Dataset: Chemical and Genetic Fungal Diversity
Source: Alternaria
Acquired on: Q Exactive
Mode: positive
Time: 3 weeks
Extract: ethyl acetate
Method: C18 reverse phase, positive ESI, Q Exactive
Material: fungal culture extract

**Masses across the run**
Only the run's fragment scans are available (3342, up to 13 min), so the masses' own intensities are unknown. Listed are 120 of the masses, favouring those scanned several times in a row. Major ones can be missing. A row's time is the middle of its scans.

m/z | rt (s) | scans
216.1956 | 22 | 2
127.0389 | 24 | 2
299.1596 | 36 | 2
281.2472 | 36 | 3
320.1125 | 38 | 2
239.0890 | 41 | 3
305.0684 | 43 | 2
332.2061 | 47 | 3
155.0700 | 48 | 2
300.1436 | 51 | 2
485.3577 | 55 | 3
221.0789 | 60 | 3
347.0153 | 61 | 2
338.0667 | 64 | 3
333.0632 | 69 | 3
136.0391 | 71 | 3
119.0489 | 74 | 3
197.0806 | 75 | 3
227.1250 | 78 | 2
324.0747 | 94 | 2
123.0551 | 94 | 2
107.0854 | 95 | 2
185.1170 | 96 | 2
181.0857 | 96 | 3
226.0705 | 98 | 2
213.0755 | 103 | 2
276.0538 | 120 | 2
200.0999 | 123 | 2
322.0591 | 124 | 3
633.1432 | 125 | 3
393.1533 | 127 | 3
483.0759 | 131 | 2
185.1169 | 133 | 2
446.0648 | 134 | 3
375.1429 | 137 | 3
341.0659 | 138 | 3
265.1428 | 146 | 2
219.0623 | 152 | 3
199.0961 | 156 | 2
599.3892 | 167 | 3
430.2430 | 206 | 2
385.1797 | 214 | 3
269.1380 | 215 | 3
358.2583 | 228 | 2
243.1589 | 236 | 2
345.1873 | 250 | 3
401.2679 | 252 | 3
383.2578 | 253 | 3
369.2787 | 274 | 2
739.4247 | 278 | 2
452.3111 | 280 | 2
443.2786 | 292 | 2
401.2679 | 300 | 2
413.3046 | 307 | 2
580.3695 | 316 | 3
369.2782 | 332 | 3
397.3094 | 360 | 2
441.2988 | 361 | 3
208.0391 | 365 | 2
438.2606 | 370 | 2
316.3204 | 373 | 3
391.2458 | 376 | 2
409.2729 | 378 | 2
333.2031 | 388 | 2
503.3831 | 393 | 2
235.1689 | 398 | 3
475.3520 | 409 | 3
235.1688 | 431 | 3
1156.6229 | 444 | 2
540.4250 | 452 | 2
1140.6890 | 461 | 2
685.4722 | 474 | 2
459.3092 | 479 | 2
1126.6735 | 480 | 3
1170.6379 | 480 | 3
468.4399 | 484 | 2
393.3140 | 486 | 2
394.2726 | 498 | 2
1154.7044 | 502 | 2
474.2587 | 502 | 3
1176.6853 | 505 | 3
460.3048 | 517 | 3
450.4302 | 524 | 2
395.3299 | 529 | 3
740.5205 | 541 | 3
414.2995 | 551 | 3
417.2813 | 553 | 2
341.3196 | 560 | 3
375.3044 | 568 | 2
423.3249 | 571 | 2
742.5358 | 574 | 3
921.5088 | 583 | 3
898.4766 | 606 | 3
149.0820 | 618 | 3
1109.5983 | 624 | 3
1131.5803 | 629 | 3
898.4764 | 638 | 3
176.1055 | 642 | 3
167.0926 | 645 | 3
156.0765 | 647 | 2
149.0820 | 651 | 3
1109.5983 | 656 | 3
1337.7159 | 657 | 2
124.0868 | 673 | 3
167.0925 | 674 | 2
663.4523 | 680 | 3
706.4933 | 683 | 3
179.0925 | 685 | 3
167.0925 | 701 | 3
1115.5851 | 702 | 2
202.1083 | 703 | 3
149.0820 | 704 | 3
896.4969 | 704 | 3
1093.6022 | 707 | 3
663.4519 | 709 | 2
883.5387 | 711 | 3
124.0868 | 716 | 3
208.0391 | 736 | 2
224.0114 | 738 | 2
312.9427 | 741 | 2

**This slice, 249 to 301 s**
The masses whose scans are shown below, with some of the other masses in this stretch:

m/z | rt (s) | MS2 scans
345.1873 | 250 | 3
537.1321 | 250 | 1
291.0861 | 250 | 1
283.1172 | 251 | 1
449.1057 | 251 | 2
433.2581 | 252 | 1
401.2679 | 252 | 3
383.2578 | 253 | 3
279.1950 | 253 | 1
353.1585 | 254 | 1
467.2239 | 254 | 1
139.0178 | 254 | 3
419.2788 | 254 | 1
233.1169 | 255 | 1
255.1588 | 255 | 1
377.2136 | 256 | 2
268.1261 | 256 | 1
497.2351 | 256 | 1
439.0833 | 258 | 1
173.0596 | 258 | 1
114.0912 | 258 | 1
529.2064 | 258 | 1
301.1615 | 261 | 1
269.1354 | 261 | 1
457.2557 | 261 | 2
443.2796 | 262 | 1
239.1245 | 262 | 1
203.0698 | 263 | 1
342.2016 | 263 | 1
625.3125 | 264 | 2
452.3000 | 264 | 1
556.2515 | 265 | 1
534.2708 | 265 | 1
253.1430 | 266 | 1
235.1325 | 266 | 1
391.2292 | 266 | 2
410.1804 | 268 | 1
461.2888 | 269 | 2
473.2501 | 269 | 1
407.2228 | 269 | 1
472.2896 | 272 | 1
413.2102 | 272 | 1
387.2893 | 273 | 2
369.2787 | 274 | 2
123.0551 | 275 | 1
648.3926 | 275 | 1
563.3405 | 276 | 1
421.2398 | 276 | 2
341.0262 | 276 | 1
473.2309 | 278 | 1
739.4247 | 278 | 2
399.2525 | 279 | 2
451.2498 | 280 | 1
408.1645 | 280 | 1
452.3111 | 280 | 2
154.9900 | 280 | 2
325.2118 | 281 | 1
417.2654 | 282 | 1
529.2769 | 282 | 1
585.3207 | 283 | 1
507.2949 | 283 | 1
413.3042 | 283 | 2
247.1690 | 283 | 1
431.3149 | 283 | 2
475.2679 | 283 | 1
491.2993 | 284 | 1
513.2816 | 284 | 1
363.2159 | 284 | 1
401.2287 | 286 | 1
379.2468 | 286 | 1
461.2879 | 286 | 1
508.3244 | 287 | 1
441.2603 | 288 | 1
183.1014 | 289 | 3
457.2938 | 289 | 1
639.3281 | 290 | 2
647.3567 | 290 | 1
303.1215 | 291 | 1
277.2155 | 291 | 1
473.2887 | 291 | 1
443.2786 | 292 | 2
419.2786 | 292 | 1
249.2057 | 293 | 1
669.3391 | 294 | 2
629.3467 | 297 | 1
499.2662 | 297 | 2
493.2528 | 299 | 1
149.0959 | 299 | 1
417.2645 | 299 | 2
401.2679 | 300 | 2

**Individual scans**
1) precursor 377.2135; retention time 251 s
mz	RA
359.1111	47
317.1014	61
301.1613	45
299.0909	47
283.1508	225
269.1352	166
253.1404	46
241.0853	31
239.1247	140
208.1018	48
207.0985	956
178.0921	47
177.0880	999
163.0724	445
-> Level 2: C14H28N6O6 | [M+H]+ | COCN(CO)c1nc(N(COC)COC)nc(N(COC)COC)n1.
Peak assignments: 301.1613 = C11H21N6O4+ (loss of C3H8O2); 283.1508 = C11H19N6O3+; 207.0985 = C8H11N6O+; 177.0880 = C7H9N6+; 163.0724 = C6H7N6+

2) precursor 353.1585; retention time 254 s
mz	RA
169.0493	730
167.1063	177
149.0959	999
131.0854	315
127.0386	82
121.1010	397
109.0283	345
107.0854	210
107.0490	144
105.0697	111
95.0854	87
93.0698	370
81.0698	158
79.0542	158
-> Best ion formula, uncertain: C18H25O7+. Confidence 0.63.
Peak assignments: 169.0493 = C8H9O4+; 167.1063 = C10H15O2+; 149.0959 = C10H13O+; 131.0854 = C10H11+; 127.0386 = C6H7O3+; 121.1010 = C9H13+; 109.0283 = C6H5O2+; 107.0854 = C8H11+; 107.0490 = C7H7O+; 105.0697 = C8H9+; 95.0854 = C7H11+; 93.0698 = C7H9+; 81.0698 = C6H9+; 79.0542 = C6H7+

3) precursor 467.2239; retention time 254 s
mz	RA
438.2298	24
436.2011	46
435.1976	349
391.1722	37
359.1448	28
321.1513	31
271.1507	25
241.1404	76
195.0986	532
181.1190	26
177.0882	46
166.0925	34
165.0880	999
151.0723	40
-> Likely formula C22H36O9 ([M+Na]+, ion C22H36NaO9+). A better scan would help confirm this. Confidence 0.74.
Peak assignments: 435.1976 = C21H32NaO8+ (loss of CH4O); 241.1404 = C11H22NaO4+; 195.0986 = C9H16NaO3+; 177.0882 = C9H14NaO2+; 165.0880 = C8H14NaO2+

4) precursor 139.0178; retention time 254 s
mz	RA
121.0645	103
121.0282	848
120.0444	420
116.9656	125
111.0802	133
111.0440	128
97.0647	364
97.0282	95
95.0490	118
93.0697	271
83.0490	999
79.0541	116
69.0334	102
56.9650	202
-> Reads as calcium adduct ion (CaC4H7N2O+). A better scan would help confirm this. Confidence 0.77.

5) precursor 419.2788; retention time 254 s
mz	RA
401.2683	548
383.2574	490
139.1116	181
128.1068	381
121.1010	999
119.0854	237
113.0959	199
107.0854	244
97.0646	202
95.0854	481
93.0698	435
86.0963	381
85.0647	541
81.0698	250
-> Mass differences fit H2O to 401.2683, 2 H2O to 383.2574. By mass alone: 139.1116 C9H15O+, 128.1068 C7H14NO+, 121.1010 C9H13+, 119.0854 C9H11+, 113.0959 C7H13O+, 107.0854 C8H11+, 97.0646 C6H9O+, 95.0854 C7H11+, 93.0698 C7H9+, 86.0963 C5H12N+, 85.0647 C5H9O+, 81.0698 C6H9+. Possible markers: 86.0963 (leucine or isoleucine immonium). Formula: undetermined. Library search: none.

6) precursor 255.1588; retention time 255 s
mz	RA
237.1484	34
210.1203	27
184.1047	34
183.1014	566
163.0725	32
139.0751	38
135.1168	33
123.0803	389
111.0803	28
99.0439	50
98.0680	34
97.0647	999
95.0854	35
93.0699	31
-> Best ion formula, uncertain: C14H23O4+. Confidence 0.84.
Peak assignments: 183.1014 = C10H15O3+ (loss of C4H8O); 123.0803 = C8H11O+; 99.0439 = C5H7O2+; 97.0647 = C6H9O+

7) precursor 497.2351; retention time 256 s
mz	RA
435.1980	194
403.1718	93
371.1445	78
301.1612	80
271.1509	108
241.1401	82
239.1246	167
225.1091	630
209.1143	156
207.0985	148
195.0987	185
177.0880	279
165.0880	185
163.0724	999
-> Tentative formulas, best first: C23H38NaO10+, score 0.31. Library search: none.

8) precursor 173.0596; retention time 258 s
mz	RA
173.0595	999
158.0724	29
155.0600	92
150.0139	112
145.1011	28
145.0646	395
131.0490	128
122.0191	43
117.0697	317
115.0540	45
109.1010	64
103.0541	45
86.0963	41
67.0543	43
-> Mass differences fit CO to 145.0646, C2H2O to 131.0490. By mass alone: 117.0697 C9H9+, 115.0540 C9H7+, 103.0541 C8H7+, 67.0543 C5H7+. Formula: undetermined. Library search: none.

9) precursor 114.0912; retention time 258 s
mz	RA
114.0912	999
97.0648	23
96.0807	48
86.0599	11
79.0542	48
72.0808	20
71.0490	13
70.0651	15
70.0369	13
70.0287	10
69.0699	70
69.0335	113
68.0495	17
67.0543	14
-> Composition C6H12NO+; not identified further. Confidence 1.00.
Peak assignments: 114.0912 = C6H12NO+ precursor; 97.0648 = C6H9O+ (loss of NH3); 96.0807 = C6H10N+ (loss of H2O); 86.0599 = C4H8NO+ (loss of C2H4); 79.0542 = C6H7+ (loss of H2O + NH3); 72.0808 = C4H10N+ (loss of C2H2O); 71.0490 = C4H7O+ (loss of C2H5N); 70.0651 = C4H8N+ (loss of C2H4O); 70.0287 = C3H4NO+ (loss of C3H8); 69.0699 = C5H9+ (loss of CH3NO); 69.0335 = C4H5O+ (loss of C2H7N); 68.0495 = C4H6N+ (loss of C2H6O); 67.0543 = C5H7+ (loss of CH5NO)

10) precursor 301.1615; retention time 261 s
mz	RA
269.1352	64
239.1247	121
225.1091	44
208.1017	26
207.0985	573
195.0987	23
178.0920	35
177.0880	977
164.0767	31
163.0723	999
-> Likely formula C11H20N6O4 ([M+H]+, ion C11H21N6O4+). Confidence 0.91.
Peak assignments: 269.1352 = C10H17N6O3+ (loss of CH4O); 239.1247 = C9H15N6O2+ (loss of C2H6O2); 225.1091 = C8H13N6O2+ (loss of C3H8O2); 207.0985 = C8H11N6O+; 163.0723 = C6H7N6+
Possible structures (probability): COCNc1nc(N(CO)COC)nc(N(CO)COC)n1 as [M+H-H2O]+ (18%); COCNc1nc(NC(C)=O)nc(N(COC)COC)n1 as [M+H]+ (7%); COCN(CO)c1nc(NCO)nc(N(COC)COC)n1 as [M+H-H2O]+ (6%); COCNc1nc(N(C)COC)nc(N(C=O)COC)n1 as [M+H]+ (4%); other (65%)

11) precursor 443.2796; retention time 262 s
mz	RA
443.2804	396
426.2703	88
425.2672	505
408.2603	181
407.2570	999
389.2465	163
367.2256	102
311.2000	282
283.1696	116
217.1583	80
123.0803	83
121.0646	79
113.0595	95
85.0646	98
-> Composition C27H39O5+; not identified further. Confidence 1.00.
Peak assignments: 443.2804 = C27H39O5+ precursor; 425.2672 = C27H37O4+ (loss of H2O); 407.2570 = C27H35O3+ (loss of 2 H2O); 389.2465 = C27H33O2+ (loss of 3 H2O); 367.2256 = C24H31O3+ (loss of C3H8O2); 311.2000 = C21H27O2+; 283.1696 = C19H23O2+; 217.1583 = C15H21O+; 123.0803 = C8H11O+; 121.0646 = C8H9O+; 113.0595 = C6H9O2+; 85.0646 = C5H9O+

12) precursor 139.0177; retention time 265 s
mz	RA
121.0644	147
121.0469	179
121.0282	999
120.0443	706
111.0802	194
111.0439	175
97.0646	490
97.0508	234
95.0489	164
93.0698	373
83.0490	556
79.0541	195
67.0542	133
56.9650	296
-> Reads as calcium adduct ion (CaC4H7N2O+). A better scan would help confirm this. Confidence 0.77.

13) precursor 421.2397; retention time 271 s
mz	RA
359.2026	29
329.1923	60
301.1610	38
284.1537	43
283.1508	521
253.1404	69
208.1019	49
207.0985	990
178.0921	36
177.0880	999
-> [M+H]+ of C16H32N6O7, probably COCOCN(COC)c1nc(N(COC)COC)nc(N(COC)COC)n1. Confidence 0.76. Likely class: Organonitrogen compounds.
Peak assignments: 329.1923 = C13H25N6O4+ (loss of C3H8O3); 207.0985 = C8H11N6O+; 177.0880 = C7H9N6+
Possible structures for C16H32N6O7 [M+H]+ (probability): COCOCN(COC)c1nc(N(COC)COC)nc(N(COC)COC)n1 (76%); other (24%)

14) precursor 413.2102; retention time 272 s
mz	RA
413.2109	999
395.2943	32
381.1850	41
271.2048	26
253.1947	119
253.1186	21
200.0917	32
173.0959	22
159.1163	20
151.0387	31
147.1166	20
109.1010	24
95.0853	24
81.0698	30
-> Composition C15H30N6NaO6+; not identified further. Confidence 0.94. Likely class: Organonitrogen compounds. This ion alone may not settle the call.
Peak assignments: 413.2109 = C15H30N6NaO6+ precursor; 381.1850 = C14H26N6NaO5+ (loss of CH4O); 253.1186 = C12H17N2O4+; 200.0917 = C9H14NO4+; 151.0387 = C8H7O3+; 147.1166 = C11H15+; 109.1010 = C8H13+; 95.0853 = C7H11+; 81.0698 = C6H9+

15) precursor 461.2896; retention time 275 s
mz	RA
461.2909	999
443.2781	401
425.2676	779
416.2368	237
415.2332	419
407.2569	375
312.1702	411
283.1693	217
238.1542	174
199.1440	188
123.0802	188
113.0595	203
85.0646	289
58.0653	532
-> Likely formula C27H40O6 ([M+H]+, ion C27H41O6+).

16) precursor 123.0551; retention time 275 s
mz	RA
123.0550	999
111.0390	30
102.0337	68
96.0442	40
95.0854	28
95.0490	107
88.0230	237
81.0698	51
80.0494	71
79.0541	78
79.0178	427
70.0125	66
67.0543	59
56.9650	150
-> Likely formula C6H6N2O ([M+H]+, ion C6H7N2O+).

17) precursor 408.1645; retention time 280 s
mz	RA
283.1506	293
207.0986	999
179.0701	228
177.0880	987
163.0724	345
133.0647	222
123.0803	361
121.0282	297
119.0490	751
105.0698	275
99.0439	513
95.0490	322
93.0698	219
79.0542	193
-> Likely formula C20H22O8 ([M+NH4]+, ion C20H26NO8+). Confidence 0.93.
Peak assignments: 179.0701 = C10H11O3+; 133.0647 = C9H9O+; 123.0803 = C8H11O+; 121.0282 = C7H5O2+; 119.0490 = C8H7O+; 105.0698 = C8H9+; 99.0439 = C5H7O2+; 95.0490 = C6H7O+; 93.0698 = C7H9+; 79.0542 = C6H7+

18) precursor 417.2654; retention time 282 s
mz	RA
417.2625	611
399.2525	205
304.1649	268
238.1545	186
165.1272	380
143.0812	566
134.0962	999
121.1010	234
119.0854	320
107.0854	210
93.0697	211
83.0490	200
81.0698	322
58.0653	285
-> By mass alone: 165.1272 C11H17O+, 143.0812 C6H11N2O2+, 134.0962 C9H12N+, 121.1010 C9H13+, 119.0854 C9H11+, 107.0854 C8H11+, 93.0697 C7H9+, 83.0490 C5H7O+, 81.0698 C6H9+, 58.0653 C3H8N+. Formula: undetermined. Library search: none.

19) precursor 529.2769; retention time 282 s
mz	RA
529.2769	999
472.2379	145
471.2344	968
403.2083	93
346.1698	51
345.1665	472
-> Likely formula C28H42O8 ([M+Na]+, ion C28H42NaO8+). Confidence 0.78.
Peak assignments: 529.2769 = C28H42NaO8+ precursor; 471.2344 = C25H36NaO7+ (loss of C3H6O); 403.2083 = C21H32NaO6+; 345.1665 = C18H26NaO5+

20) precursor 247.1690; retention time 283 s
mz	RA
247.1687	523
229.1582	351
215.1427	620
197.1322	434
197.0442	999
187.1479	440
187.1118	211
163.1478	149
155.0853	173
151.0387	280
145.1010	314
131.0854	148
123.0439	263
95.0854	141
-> Composition C16H23O2+; not identified further. Confidence 1.00.
Peak assignments: 247.1687 = C16H23O2+ precursor; 229.1582 = C16H21O+ (loss of H2O); 215.1427 = C15H19O+ (loss of CH4O); 197.1322 = C15H17+; 187.1479 = C14H19+ (loss of C2H4O2); 187.1118 = C13H15O+ (loss of C3H8O); 163.1478 = C12H19+ (loss of C4H4O2); 145.1010 = C11H13+; 131.0854 = C10H11+; 123.0439 = C7H7O2+; 95.0854 = C7H11+

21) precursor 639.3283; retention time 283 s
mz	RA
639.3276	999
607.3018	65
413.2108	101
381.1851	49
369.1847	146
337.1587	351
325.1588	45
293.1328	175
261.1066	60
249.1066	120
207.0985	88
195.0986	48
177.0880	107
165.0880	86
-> Mass differences fit CH4O to 607.3018. Formula: undetermined. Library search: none.

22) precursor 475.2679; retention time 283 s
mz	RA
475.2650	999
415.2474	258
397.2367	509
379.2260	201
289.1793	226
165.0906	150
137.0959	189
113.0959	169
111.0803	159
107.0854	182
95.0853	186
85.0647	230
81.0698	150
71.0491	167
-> Mass differences fit C2H4O2 to 415.2474. Tentative formulas, best first: C27H39O7+, score 0.81. Under C27H39O7+: peaks explained: 415.2474 C25H35O5+, 397.2367 C25H33O4+, 379.2260 C25H31O3+, 289.1793 C18H25O3+, 165.0906 C10H13O2+, 137.0959 C9H13O+, 113.0959 C7H13O+, 111.0803 C7H11O+, 107.0854 C8H11+, 95.0853 C7H11+, 85.0647 C5H9O+, 81.0698 C6H9+, 71.0491 C4H7O+. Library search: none.

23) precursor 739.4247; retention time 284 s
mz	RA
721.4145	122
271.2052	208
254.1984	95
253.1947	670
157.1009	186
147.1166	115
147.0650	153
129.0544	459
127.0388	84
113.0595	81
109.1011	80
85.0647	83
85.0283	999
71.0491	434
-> [M+H]+ of C39H62O13; a weak lead is CC1OC(OC2C(OC3CCC4(C)C(=CCC5C4CCC4(C)C5CC5OC6(CCC(CO)CO6)C(C)C54)C3)OC(CO)C(O)C2O)C(O)C(O)C1O or something close to it. Confidence 0.52.
Peak assignments: 721.4145 = C39H61O12+ (loss of H2O); 271.2052 = C19H27O+; 253.1947 = C19H25+; 157.1009 = C12H13+; 147.1166 = C11H15+; 147.0650 = C6H11O4+; 129.0544 = C6H9O3+; 127.0388 = C6H7O3+; 113.0595 = C6H9O2+; 109.1011 = C8H13+; 85.0647 = C5H9O+; 85.0283 = C4H5O2+; 71.0491 = C4H7O+

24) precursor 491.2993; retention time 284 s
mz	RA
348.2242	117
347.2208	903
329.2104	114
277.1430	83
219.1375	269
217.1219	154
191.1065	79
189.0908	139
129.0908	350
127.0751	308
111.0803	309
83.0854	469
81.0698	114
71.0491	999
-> Best ion formula, uncertain: C28H43O7+. Confidence 0.81.
Peak assignments: 347.2208 = C21H31O4+; 329.2104 = C21H29O3+; 277.1430 = C16H21O4+; 219.1375 = C14H19O2+; 217.1219 = C14H17O2+; 191.1065 = C12H15O2+; 189.0908 = C12H13O2+; 129.0908 = C7H13O2+; 127.0751 = C7H11O2+; 111.0803 = C7H11O+; 83.0854 = C6H11+; 81.0698 = C6H9+; 71.0491 = C4H7O+

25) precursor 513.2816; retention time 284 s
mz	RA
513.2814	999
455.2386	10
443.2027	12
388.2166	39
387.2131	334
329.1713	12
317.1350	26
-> Likely formula C28H42O7 ([M+Na]+, ion C28H42NaO7+). Confidence 0.78.
Peak assignments: 513.2814 = C28H42NaO7+ precursor; 387.2131 = C21H32NaO5+; 317.1350 = C16H22NaO5+

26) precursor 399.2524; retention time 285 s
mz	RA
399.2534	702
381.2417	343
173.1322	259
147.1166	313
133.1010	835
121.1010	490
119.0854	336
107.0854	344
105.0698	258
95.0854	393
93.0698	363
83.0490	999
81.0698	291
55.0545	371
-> Mass differences fit H2O to 381.2417. By mass alone: 173.1322 C13H17+, 147.1166 C11H15+, 133.1010 C10H13+, 121.1010 C9H13+, 119.0854 C9H11+, 107.0854 C8H11+, 105.0698 C8H9+, 95.0854 C7H11+, 93.0698 C7H9+, 83.0490 C5H7O+, 81.0698 C6H9+, 55.0545 C4H7+. Formula: undetermined. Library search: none.

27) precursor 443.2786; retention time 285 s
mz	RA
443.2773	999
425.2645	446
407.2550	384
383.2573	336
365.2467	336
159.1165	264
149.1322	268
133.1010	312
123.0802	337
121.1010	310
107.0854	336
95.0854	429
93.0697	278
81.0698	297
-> Composition C27H39O5+; not identified further. Confidence 1.00.
Peak assignments: 443.2773 = C27H39O5+ precursor; 383.2573 = C25H35O3+ (loss of C2H4O2); 365.2467 = C25H33O2+ (loss of C2H6O3); 159.1165 = C12H15+; 149.1322 = C11H17+; 133.1010 = C10H13+; 123.0802 = C8H11O+; 121.1010 = C9H13+; 107.0854 = C8H11+; 95.0854 = C7H11+; 93.0697 = C7H9+; 81.0698 = C6H9+

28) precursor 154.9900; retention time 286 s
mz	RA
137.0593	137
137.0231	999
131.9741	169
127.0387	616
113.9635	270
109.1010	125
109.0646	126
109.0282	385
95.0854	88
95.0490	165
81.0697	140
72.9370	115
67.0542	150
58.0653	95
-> Reads as iron adduct ion (FeC4H7N2O+). A better scan would help confirm this. Confidence 0.91.

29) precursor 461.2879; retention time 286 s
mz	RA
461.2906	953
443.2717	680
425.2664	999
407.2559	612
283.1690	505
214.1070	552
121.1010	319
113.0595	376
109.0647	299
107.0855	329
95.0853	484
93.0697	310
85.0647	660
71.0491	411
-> Best ion formula, uncertain: C27H41O6+. Confidence 0.88.
Peak assignments: 461.2906 = C27H41O6+ precursor; 425.2664 = C27H37O4+ (loss of 2 H2O); 283.1690 = C19H23O2+; 121.1010 = C9H13+; 113.0595 = C6H9O2+; 109.0647 = C7H9O+; 107.0855 = C8H11+; 95.0853 = C7H11+; 93.0697 = C7H9+; 85.0647 = C5H9O+; 71.0491 = C4H7O+

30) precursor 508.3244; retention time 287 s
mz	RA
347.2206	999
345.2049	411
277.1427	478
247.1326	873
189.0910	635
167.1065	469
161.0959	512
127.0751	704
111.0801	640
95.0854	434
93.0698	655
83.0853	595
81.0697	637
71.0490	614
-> Elutes with scan 25, and the two masses fit one molecule, C28H42O7, as [M+Na]+ there and [M+NH4]+ here. So this ion is probably C28H46NO7+.
Peak assignments: 347.2206 = C21H31O4+; 345.2049 = C21H29O4+; 277.1427 = C16H21O4+; 247.1326 = C15H19O3+; 189.0910 = C12H13O2+; 167.1065 = C10H15O2+; 161.0959 = C11H13O+; 127.0751 = C7H11O2+; 111.0801 = C7H11O+; 95.0854 = C7H11+; 93.0698 = C7H9+; 83.0853 = C6H11+; 81.0697 = C6H9+; 71.0490 = C4H7O+

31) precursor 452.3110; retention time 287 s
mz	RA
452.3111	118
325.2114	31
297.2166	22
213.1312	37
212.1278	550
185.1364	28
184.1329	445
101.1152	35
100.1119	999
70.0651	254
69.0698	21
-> Likely formula C24H41N3O5 ([M+H]+, ion C24H42N3O5+). Confidence 0.81. Likely class: Peptidomimetics.
Peak assignments: 452.3111 = C24H42N3O5+ precursor; 212.1278 = C11H18NO3+; 184.1329 = C10H18NO2+; 100.1119 = C6H14N+; 70.0651 = C4H8N+

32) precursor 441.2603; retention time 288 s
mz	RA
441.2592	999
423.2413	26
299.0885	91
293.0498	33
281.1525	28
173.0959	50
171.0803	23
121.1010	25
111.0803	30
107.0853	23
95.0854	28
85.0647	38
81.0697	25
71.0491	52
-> Likely formula C25H38O5 ([M+Na]+, ion C25H38NaO5+). A better scan would help confirm this. Confidence 0.86.
Peak assignments: 441.2592 = C25H38NaO5+ precursor; 299.0885 = C15H16NaO5+; 173.0959 = C12H13O+; 171.0803 = C12H11O+; 121.1010 = C9H13+; 111.0803 = C7H11O+; 107.0853 = C8H11+; 95.0854 = C7H11+; 85.0647 = C5H9O+; 81.0697 = C6H9+; 71.0491 = C4H7O+

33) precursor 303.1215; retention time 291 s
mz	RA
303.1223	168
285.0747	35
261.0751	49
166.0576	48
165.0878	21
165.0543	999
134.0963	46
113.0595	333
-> Likely formula C17H18O5 ([M+H]+, ion C17H19O5+). Confidence 0.81.
Peak assignments: 303.1223 = C17H19O5+ precursor; 261.0751 = C14H13O5+ (loss of C3H6); 165.0543 = C9H9O3+; 113.0595 = C6H9O2+

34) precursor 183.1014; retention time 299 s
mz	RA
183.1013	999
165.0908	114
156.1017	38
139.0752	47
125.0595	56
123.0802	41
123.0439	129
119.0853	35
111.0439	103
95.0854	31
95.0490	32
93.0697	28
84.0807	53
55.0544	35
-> Mass differences fit H2O to 165.0908, C2H4O2 to 123.0802, CH2O2 + H2O to 119.0853. By mass alone: 139.0752 C8H11O2+, 125.0595 C7H9O2+, 123.0802 C8H11O+, 123.0439 C7H7O2+, 119.0853 C9H11+, 111.0439 C6H7O2+, 95.0854 C7H11+, 95.0490 C6H7O+, 93.0697 C7H9+, 55.0544 C4H7+. Formula: undetermined. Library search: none.

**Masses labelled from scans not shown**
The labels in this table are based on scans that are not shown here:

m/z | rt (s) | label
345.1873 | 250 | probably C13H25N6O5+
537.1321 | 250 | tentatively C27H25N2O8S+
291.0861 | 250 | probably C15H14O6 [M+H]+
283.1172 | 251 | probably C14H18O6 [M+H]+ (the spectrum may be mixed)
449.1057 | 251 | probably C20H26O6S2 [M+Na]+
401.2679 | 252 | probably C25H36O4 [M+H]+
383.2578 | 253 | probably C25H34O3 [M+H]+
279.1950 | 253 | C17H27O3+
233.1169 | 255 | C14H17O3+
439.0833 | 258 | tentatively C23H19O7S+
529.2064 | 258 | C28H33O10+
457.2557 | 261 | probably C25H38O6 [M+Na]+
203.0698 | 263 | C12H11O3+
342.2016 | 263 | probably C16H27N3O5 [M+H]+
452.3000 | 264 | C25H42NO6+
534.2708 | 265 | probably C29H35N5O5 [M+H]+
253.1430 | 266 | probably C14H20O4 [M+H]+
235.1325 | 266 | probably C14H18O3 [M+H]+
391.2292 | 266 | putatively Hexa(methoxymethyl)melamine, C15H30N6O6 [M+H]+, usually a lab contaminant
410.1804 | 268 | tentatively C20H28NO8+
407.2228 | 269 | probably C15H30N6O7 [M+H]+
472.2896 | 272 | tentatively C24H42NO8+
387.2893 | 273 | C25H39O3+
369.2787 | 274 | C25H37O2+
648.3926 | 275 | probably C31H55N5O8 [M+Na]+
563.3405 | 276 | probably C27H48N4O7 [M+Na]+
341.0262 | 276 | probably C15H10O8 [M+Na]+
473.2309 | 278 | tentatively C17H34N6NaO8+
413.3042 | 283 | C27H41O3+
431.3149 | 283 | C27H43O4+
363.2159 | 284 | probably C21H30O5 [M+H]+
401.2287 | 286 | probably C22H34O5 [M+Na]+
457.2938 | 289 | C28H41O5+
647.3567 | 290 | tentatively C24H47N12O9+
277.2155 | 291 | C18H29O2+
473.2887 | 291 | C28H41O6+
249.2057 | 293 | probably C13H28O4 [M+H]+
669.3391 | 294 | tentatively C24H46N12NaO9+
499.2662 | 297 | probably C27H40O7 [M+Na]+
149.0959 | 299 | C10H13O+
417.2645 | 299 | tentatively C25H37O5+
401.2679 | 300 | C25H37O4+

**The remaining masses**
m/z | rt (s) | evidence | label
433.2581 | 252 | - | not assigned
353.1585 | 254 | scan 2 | tentatively C18H25O7+
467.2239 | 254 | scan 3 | probably C22H36O9 [M+Na]+
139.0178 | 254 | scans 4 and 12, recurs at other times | probably a calcium adduct ion (perhaps background, or a peak's tail)
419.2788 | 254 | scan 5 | not assigned
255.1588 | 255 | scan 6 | tentatively C14H23O4+
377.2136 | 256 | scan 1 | putatively COCN(CO)c1nc(N(COC)COC)nc(N(COC)COC)n1, C14H28N6O6 [M+H]+, usually a lab contaminant
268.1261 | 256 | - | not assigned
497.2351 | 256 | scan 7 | not assigned
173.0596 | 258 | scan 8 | not assigned
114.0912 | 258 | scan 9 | C6H12NO+
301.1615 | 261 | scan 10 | probably C11H20N6O4 [M+H]+
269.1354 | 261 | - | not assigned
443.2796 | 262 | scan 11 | C27H39O5+
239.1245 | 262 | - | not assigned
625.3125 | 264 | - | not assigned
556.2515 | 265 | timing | probably [M+Na]+ of the molecule that gives 534.2708 (C29H35N5O5)
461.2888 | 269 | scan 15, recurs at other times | probably C27H40O6 [M+H]+ (perhaps background, or a peak's tail)
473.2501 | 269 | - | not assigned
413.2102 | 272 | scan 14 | probably C15H30N6NaO6+
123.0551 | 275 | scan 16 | probably C6H6N2O [M+H]+
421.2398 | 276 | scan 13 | likely COCOCN(COC)c1nc(N(COC)COC)nc(N(COC)COC)n1, C16H32N6O7 [M+H]+, usually a lab contaminant
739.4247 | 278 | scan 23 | tentatively CC1OC(OC2C(OC3CCC4(C)C(=CCC5C4CCC4(C)C5CC5OC6(CCC(CO)CO6)C(C)C54)C3)OC(CO)C(O)C2O)C(O)C(O)C1O or an isomer, C39H62O13 [M+H]+
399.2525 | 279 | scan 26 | not assigned
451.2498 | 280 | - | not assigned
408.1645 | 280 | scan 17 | probably C20H22O8 [M+NH4]+
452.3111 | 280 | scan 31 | probably C24H41N3O5 [M+H]+
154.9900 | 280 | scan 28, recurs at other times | probably an iron adduct ion (perhaps background, or a peak's tail)
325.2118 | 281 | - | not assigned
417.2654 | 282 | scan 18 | not assigned
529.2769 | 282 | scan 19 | probably C28H42O8 [M+Na]+
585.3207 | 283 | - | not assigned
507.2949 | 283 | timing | probably [M+H]+ of the molecule that gives 529.2769 (C28H42O8)
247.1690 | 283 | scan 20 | C16H23O2+
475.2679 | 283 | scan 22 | not assigned
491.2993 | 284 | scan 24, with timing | probably [M+H]+ of the molecule that gives 513.2816 (C28H42O7)
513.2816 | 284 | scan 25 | probably C28H42O7 [M+Na]+
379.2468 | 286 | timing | probably [M+H]+ of the molecule that gives 401.2287 (C22H34O5)
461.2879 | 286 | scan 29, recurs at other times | tentatively C27H41O6+ (perhaps background, or a peak's tail)
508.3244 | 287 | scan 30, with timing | probably [M+NH4]+ of the molecule that gives 513.2816 (C28H42O7)
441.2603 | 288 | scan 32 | probably C25H38O5 [M+Na]+
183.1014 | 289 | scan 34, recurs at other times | not assigned (perhaps background, or a peak's tail)
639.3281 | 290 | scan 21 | not assigned
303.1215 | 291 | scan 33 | probably C17H18O5 [M+H]+
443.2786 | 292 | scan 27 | C27H39O5+
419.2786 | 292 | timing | probably [M+H]+ of the molecule that gives 441.2603 (C25H38O5)
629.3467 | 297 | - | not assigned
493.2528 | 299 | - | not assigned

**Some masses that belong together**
- At 265 s, 2 masses probably come from one molecule, C29H35N5O5: 534.2708 [M+H]+ and 556.2515 [M+Na]+.
- At 282 s, 2 masses probably come from one molecule, C28H42O8: 529.2769 [M+Na]+ and 507.2949 [M+H]+.
- At 284 s, 3 masses probably come from one molecule, C28H42O7: 513.2816 [M+Na]+, 491.2993 [M+H]+ and 508.3244 [M+NH4]+.
- At 286 s, 2 masses probably come from one molecule, C22H34O5: 401.2287 [M+Na]+ and 379.2468 [M+H]+.
- At 288 s, 2 masses probably come from one molecule, C25H38O5: 441.2603 [M+Na]+ and 419.2786 [M+H]+.